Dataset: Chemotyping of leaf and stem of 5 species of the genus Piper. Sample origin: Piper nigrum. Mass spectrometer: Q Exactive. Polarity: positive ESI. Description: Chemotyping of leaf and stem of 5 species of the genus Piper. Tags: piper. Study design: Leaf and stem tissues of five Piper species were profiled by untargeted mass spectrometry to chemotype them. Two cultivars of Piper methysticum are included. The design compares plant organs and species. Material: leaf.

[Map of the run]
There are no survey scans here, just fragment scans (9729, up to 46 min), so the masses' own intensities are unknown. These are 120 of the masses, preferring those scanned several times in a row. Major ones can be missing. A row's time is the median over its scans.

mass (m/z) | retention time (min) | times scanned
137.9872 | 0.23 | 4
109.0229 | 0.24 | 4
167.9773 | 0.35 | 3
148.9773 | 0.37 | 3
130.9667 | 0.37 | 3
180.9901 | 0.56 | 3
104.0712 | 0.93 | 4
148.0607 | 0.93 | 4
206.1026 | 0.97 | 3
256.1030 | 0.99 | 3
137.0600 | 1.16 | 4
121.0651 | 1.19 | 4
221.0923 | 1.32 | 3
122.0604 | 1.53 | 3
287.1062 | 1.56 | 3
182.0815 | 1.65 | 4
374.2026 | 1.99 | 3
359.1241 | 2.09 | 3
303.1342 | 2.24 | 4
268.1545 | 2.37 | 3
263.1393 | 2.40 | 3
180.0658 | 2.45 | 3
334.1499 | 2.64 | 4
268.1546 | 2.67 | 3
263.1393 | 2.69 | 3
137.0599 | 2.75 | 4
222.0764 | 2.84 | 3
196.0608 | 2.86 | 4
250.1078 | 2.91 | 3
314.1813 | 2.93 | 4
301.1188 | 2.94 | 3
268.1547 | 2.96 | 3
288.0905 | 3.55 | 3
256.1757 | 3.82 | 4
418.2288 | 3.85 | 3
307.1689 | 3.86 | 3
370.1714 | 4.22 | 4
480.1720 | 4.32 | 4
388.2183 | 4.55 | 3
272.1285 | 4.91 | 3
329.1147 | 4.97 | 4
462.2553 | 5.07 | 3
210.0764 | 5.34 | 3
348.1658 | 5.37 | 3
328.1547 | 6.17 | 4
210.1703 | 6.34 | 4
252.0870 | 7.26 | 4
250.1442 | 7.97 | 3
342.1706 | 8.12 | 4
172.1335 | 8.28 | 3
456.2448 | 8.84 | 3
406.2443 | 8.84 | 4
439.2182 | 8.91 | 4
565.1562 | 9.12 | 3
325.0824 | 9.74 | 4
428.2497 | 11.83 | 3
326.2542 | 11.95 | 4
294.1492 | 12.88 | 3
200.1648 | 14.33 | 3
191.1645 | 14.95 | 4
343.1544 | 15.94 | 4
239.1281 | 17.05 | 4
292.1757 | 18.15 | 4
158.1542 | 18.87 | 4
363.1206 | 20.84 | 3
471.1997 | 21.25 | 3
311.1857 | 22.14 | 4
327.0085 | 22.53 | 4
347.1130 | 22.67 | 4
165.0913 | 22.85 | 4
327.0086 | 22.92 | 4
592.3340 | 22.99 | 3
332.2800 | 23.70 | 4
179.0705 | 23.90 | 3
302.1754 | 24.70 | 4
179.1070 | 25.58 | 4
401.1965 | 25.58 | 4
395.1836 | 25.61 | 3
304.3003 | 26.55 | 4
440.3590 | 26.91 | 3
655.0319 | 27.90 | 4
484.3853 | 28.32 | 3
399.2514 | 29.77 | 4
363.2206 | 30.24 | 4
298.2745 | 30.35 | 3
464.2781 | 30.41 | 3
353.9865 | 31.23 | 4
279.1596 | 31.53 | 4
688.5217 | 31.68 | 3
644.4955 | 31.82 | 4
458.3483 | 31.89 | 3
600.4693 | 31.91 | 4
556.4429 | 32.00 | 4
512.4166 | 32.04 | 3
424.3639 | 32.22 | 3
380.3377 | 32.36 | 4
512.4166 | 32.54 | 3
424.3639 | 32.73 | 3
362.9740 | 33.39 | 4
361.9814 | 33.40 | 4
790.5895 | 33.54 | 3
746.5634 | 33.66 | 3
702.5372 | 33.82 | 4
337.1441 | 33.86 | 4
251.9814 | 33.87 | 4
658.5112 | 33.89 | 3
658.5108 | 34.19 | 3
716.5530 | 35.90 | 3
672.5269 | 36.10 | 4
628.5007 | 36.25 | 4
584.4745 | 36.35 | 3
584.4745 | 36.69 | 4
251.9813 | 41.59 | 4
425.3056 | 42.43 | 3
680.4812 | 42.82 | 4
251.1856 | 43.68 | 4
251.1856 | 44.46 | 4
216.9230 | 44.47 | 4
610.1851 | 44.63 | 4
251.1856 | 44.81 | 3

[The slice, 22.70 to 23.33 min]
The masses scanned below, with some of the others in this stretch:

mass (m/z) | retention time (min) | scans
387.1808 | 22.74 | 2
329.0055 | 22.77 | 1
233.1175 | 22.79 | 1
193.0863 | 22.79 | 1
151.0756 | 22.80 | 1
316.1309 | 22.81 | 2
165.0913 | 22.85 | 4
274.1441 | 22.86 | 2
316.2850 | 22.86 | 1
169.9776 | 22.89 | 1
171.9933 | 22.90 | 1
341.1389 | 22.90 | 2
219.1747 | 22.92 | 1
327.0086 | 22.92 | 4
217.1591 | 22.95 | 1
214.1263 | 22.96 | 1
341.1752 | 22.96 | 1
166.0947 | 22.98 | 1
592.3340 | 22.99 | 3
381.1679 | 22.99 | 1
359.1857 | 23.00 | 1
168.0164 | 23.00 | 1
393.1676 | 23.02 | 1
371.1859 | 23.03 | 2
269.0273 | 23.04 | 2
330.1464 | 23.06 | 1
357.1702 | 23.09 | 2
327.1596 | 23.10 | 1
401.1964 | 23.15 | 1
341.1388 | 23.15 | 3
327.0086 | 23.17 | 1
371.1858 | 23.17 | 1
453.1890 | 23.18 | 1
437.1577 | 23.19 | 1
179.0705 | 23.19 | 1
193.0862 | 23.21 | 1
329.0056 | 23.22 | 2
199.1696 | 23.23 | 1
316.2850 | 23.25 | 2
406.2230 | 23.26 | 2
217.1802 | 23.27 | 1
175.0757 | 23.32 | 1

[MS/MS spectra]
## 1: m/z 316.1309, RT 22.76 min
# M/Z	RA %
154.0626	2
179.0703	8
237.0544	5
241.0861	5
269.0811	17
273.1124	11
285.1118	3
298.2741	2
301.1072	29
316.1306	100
Tentative formulas, best first: C14H23NO5P+, score 0.23. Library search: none.

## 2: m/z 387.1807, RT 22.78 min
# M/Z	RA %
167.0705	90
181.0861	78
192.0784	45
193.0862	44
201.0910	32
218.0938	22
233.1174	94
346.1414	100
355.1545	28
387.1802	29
The ion is C22H27O6+. Confidence 1.00.

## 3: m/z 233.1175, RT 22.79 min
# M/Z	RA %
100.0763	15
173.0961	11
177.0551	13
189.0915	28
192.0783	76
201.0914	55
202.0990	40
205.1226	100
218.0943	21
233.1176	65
The ion is C14H17O3+. Confidence 1.00.

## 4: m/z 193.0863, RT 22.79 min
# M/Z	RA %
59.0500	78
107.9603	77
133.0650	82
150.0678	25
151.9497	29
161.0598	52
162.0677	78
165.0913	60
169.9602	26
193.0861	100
The ion is C11H13O3+. Confidence 1.00.

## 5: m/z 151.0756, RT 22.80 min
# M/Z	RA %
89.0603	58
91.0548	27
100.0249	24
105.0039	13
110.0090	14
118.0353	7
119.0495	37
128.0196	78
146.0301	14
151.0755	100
Losses from the precursor: CH4O to 119.0495, C2H4O2 to 91.0548. The ion is C9H11O2+. May be an in-source fragment.

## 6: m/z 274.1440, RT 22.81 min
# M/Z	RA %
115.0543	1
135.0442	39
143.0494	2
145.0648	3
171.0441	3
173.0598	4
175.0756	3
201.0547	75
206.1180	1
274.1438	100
[M+H]+ of Piperlonguminine (C16H19NO3); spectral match. c1cc(C=CC=CC(=O)NCC(C)C)cc2c1OCO2

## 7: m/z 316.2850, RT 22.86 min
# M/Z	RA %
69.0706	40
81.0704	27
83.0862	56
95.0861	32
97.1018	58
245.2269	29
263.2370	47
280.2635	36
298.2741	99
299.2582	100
The ion is C18H38NO3+. Confidence 1.00.

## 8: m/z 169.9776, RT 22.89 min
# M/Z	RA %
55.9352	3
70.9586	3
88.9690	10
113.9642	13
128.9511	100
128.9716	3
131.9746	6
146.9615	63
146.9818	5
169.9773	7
Reads as inorganic or metal-containing ion. Confidence 0.80.

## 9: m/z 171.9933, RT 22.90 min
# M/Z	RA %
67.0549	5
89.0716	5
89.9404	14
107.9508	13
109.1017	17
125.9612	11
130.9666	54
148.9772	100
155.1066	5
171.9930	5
Reads as inorganic or metal-containing ion. Confidence 0.80.

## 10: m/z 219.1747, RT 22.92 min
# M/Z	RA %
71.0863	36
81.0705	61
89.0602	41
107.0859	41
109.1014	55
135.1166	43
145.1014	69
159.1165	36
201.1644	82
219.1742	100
The ion is C15H23O+. Confidence 1.00.

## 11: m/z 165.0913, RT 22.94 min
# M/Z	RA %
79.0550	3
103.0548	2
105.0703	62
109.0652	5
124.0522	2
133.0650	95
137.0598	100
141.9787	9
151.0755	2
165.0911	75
The ion is C10H13O2+. Confidence 1.00.

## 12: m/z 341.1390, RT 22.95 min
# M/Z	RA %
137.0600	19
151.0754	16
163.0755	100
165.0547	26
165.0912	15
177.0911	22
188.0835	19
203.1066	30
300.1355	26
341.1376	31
The ion is C20H21O5+. Confidence 1.00.

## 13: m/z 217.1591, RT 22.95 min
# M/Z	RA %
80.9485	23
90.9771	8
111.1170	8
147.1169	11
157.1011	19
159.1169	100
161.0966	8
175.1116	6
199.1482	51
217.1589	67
The ion is C15H21O+. Confidence 1.00.

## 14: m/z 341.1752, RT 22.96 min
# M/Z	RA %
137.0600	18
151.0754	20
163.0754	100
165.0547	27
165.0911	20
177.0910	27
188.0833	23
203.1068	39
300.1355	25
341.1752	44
The ion is C21H25O4+. Confidence 1.00.

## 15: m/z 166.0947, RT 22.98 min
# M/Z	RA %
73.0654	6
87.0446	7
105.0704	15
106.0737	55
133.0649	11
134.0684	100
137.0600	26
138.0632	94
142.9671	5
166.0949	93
Losses from the precursor: C2H4 to 138.0632, CH4O to 134.0684, C2H4O2 to 106.0737. The ion is C10H13O2+. The selected precursor is its M+1 isotope peak.

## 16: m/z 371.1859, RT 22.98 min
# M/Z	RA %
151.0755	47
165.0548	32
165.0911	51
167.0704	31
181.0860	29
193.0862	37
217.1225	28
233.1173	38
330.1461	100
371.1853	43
The ion is C22H27O5+. Confidence 1.00.

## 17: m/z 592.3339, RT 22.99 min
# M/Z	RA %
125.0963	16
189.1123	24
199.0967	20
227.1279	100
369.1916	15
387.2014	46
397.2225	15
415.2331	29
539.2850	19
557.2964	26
Losses from the precursor: H2O + NH3 to 557.2964. Tentative composition C28H50NO12+.

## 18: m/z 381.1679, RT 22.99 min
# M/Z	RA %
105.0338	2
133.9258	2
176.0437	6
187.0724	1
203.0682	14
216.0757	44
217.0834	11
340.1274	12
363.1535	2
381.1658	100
Ion C21H26NaO5+, likely [M+Na]+ of C21H26O5; structure open. Confidence 0.91.
Possible structures for C21H26O5 [M+Na]+ (probability): C=CCc1cc(OC)c(OC(C)Cc2ccc(O)c(OC)c2)c(OC)c1 0.40; C=CCc1cc(OC)c(OC(C)C(O)c2cccc(OC)c2)c(OC)c1 (in silico) 0.05; other 0.55

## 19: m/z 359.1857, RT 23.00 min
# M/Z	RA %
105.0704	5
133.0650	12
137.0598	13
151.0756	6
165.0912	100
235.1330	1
Comes out with scan 18, and together they fit one molecule, C21H26O5, as [M+Na]+ there and [M+H]+ here. That would make the ion C21H27O5+.

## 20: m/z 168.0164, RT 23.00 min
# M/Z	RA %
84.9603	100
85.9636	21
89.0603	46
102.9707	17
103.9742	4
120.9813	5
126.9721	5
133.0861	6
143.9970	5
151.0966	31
Reads as inorganic or metal-containing ion. Confidence 0.80.

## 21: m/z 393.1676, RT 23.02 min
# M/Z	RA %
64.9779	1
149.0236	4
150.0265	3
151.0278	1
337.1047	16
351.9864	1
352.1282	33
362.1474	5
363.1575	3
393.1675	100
Losses from the precursor: C4H8 to 337.1047. Ion C22H26NaO5+, likely [M+Na]+ of C22H26O5; structure open. Confidence 0.82.
Possible structures for C22H26O5 [M+Na]+ (probability): Calanolide A, CCCc1cc(=O)oc2c3c(c4c(c12)OC(C)(C)C=C4)OC(C)C(C)C3O 0.22; C=CCC1(OC)C=C2C(=CC1=O)OC(Cc1ccc(OC)c(OC)c1)C2C 0.11; CCCc1cc(=O)oc2c3c(c4c(c12)OC(C)(C)C=C4)OC(C)(C)CC3O 0.04; other 0.63

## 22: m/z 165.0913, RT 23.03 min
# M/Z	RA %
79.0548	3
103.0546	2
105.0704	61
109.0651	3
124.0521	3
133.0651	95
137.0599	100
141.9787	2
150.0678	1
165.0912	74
Level 2: Isoeugenol | C10H12O2 | [M+H]+ | c1(OC)cc(C=CC)ccc1O

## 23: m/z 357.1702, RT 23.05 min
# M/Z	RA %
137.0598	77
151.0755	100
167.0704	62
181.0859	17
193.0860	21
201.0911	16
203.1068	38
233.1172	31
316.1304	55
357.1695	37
The ion is C21H25O5+. Confidence 1.00.

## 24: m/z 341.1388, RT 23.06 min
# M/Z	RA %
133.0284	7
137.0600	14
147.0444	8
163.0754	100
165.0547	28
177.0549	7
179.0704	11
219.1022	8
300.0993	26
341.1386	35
The ion is C20H21O5+. Confidence 1.00.

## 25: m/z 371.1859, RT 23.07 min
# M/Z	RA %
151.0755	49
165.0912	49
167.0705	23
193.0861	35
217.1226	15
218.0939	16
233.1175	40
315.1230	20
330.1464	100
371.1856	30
The ion is C22H27O5+. Confidence 1.00.

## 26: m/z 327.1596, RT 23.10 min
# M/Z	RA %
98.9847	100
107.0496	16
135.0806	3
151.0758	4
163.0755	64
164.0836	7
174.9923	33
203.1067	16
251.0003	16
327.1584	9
The ion is C20H23O4+. Some main peaks are unassigned, so the spectrum may be mixed.

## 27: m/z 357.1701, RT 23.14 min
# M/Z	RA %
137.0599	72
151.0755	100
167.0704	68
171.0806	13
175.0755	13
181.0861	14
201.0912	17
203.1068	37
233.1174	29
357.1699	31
The ion is C21H25O5+. Confidence 1.00.

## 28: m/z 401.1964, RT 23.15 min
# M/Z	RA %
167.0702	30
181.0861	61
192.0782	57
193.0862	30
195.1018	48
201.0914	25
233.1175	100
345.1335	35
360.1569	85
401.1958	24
The ion is C23H29O6+. Confidence 1.00.

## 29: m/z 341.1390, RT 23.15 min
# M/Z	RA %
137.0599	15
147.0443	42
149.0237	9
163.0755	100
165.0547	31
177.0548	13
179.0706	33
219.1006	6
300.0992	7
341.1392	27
The ion is C20H21O5+. Confidence 1.00.

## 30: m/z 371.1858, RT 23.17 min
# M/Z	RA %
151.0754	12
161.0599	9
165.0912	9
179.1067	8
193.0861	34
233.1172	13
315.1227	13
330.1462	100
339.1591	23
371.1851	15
The ion is C22H27O5+. Confidence 1.00.

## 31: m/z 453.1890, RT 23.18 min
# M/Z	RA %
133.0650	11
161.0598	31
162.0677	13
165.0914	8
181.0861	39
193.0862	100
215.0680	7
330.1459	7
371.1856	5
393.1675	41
Losses from the precursor: C2H4O2 to 393.1675. [M+Na]+ of C24H30O7; probably C=CCc1cc(OC)c(OC(C)C(OC(C)=O)c2ccc(OC)c(OC)c2)c(OC)c1 or a near isomer. Confidence 0.87.
Possible structures for C24H30O7 [M+Na]+ (probability): C=CCc1cc(OC)c(OC(C)C(OC(C)=O)c2ccc(OC)c(OC)c2)c(OC)c1 0.06; C=CCc1ccc(OC)c(OC(C)C(OC(C)=O)c2ccc(OC)c(OC)c2)c1OC 0.06; C=CCc1cc(OC)c(OC)cc1OC(C)C(OC(C)=O)c1ccc(OC)c(OC)c1 0.05; other 0.83

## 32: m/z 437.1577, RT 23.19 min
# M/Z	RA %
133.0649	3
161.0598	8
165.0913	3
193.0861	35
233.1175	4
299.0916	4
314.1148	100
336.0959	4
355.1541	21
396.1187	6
No formula scored well. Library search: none.

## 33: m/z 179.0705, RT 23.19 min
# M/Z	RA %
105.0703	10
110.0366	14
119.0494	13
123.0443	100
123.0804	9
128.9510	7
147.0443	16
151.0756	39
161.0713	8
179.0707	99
The ion is C10H11O3+. May be an in-source fragment. Confidence 1.00.

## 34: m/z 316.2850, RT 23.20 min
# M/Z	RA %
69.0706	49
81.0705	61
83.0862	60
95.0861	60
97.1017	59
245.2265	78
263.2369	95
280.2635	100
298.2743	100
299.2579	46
The ion is C18H38NO3+. Confidence 1.00.

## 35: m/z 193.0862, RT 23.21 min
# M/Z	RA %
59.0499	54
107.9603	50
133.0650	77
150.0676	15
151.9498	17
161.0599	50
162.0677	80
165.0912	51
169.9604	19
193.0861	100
The ion is C11H13O3+. Confidence 1.00.

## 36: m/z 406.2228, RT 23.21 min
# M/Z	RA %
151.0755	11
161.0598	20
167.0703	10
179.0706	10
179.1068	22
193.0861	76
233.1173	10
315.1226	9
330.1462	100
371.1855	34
Losses from the precursor: H2O + NH3 to 371.1855. Tentatively C=CCc1cc(OC)c(OC(C)C(O)c2ccc(OC)c(OC)c2)c(OC)c1 or a related isomer (C22H28O6, [M+NH4]+). Confidence 0.50.

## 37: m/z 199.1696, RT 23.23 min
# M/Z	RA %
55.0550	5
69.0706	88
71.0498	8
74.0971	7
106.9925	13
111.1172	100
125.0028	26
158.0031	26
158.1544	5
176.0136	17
The ion is C12H23O2+. Confidence 1.00.
Possible structures for C12H24O3 [M+H-H2O]+ (probability): CC(C)C(=O)OCC(C)(C)C(O)C(C)C 0.14; other 0.86

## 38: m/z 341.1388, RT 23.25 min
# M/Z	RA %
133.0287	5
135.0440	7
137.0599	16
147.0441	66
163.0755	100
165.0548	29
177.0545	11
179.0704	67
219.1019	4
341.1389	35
The ion is C20H21O5+. Confidence 1.00.

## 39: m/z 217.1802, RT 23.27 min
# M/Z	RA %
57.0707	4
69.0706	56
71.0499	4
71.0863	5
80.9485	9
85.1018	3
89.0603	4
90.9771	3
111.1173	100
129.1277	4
Ion C12H25O3+, likely [M+H]+ of C12H24O3; structure open. Confidence 0.96.
Possible structures for C12H24O3 [M+H]+ (probability): CC(C)C(=O)OCC(C)(C)C(O)C(C)C 0.15; 3-hydroxy-2,4,4-trimethylpentyl 2-methylpropanoate, CC(C)C(=O)OCC(C)C(O)C(C)(C)C 0.04; other 0.81

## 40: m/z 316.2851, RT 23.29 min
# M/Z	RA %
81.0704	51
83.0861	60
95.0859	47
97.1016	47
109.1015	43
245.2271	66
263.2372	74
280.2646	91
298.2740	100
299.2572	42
The ion is C18H38NO3+. Confidence 1.00.

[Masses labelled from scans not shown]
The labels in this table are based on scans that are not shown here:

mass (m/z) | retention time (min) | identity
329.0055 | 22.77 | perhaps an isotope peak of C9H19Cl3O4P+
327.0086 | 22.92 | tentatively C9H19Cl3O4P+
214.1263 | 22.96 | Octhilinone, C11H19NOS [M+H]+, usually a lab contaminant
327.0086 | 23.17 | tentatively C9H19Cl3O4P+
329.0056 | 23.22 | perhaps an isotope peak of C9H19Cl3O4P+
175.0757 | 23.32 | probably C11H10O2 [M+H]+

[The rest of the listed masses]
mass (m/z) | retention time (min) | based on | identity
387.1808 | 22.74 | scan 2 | C22H27O6+
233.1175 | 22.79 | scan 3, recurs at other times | C14H17O3+ (perhaps background, or a peak's tail)
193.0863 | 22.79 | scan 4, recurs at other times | C11H13O3+ (perhaps background, or a peak's tail)
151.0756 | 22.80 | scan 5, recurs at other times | probably C9H11O2+ (perhaps background, or a peak's tail)
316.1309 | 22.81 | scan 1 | unlabelled
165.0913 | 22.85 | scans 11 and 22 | putatively Isoeugenol, C10H12O2 [M+H]+
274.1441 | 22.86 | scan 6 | putatively Piperlonguminine, C16H19NO3 [M+H]+
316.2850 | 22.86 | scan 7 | C18H38NO3+
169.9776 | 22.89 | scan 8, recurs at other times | probably an inorganic or metal-containing ion (perhaps background, or a peak's tail)
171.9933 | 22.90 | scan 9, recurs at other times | probably an inorganic or metal-containing ion (perhaps background, or a peak's tail)
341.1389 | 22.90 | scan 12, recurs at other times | C20H21O5+ (perhaps background, or a peak's tail)
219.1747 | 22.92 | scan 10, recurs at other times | C15H23O+ (perhaps background, or a peak's tail)
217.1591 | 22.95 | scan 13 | C15H21O+
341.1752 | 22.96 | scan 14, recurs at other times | C21H25O4+ (perhaps background, or a peak's tail)
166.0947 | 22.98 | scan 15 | perhaps an isotope peak of C10H13O2+
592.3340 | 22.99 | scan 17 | tentatively C28H50NO12+
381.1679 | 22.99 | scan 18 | probably C21H26O5 [M+Na]+
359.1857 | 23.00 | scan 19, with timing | probably [M+H]+ of the molecule that gives 381.1679 (C21H26O5)
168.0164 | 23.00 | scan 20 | probably an inorganic or metal-containing ion
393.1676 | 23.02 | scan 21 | probably C22H26O5 [M+Na]+
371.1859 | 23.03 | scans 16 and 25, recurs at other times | C22H27O5+ (perhaps background, or a peak's tail)
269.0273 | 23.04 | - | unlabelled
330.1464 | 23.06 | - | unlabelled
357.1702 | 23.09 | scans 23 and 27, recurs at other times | C21H25O5+ (perhaps background, or a peak's tail)
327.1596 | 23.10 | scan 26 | probably C20H23O4+ (the spectrum may be mixed)
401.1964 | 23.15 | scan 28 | C23H29O6+
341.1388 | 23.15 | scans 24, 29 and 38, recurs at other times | C20H21O5+ (perhaps background, or a peak's tail)
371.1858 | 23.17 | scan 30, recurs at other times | C22H27O5+ (perhaps background, or a peak's tail)
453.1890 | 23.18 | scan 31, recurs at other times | likely C=CCc1cc(OC)c(OC(C)C(OC(C)=O)c2ccc(OC)c(OC)c2)c(OC)c1 or an isomer, C24H30O7 [M+Na]+ (perhaps background, or a peak's tail)
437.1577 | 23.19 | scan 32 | unlabelled
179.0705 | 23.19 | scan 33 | C10H11O3+
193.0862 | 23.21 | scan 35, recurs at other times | C11H13O3+ (perhaps background, or a peak's tail)
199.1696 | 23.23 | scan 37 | C12H23O2+
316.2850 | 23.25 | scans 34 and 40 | C18H38NO3+
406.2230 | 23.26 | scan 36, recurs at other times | tentatively C=CCc1cc(OC)c(OC(C)C(O)c2ccc(OC)c(OC)c2)c(OC)c1 or an isomer, C22H28O6 [M+NH4]+ (perhaps background, or a peak's tail)
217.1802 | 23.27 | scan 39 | probably C12H24O3 [M+H]+

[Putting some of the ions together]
- At 22.99 min, 2 masses probably come from one molecule, C21H26O5: 381.1679 [M+Na]+ and 359.1857 [M+H]+.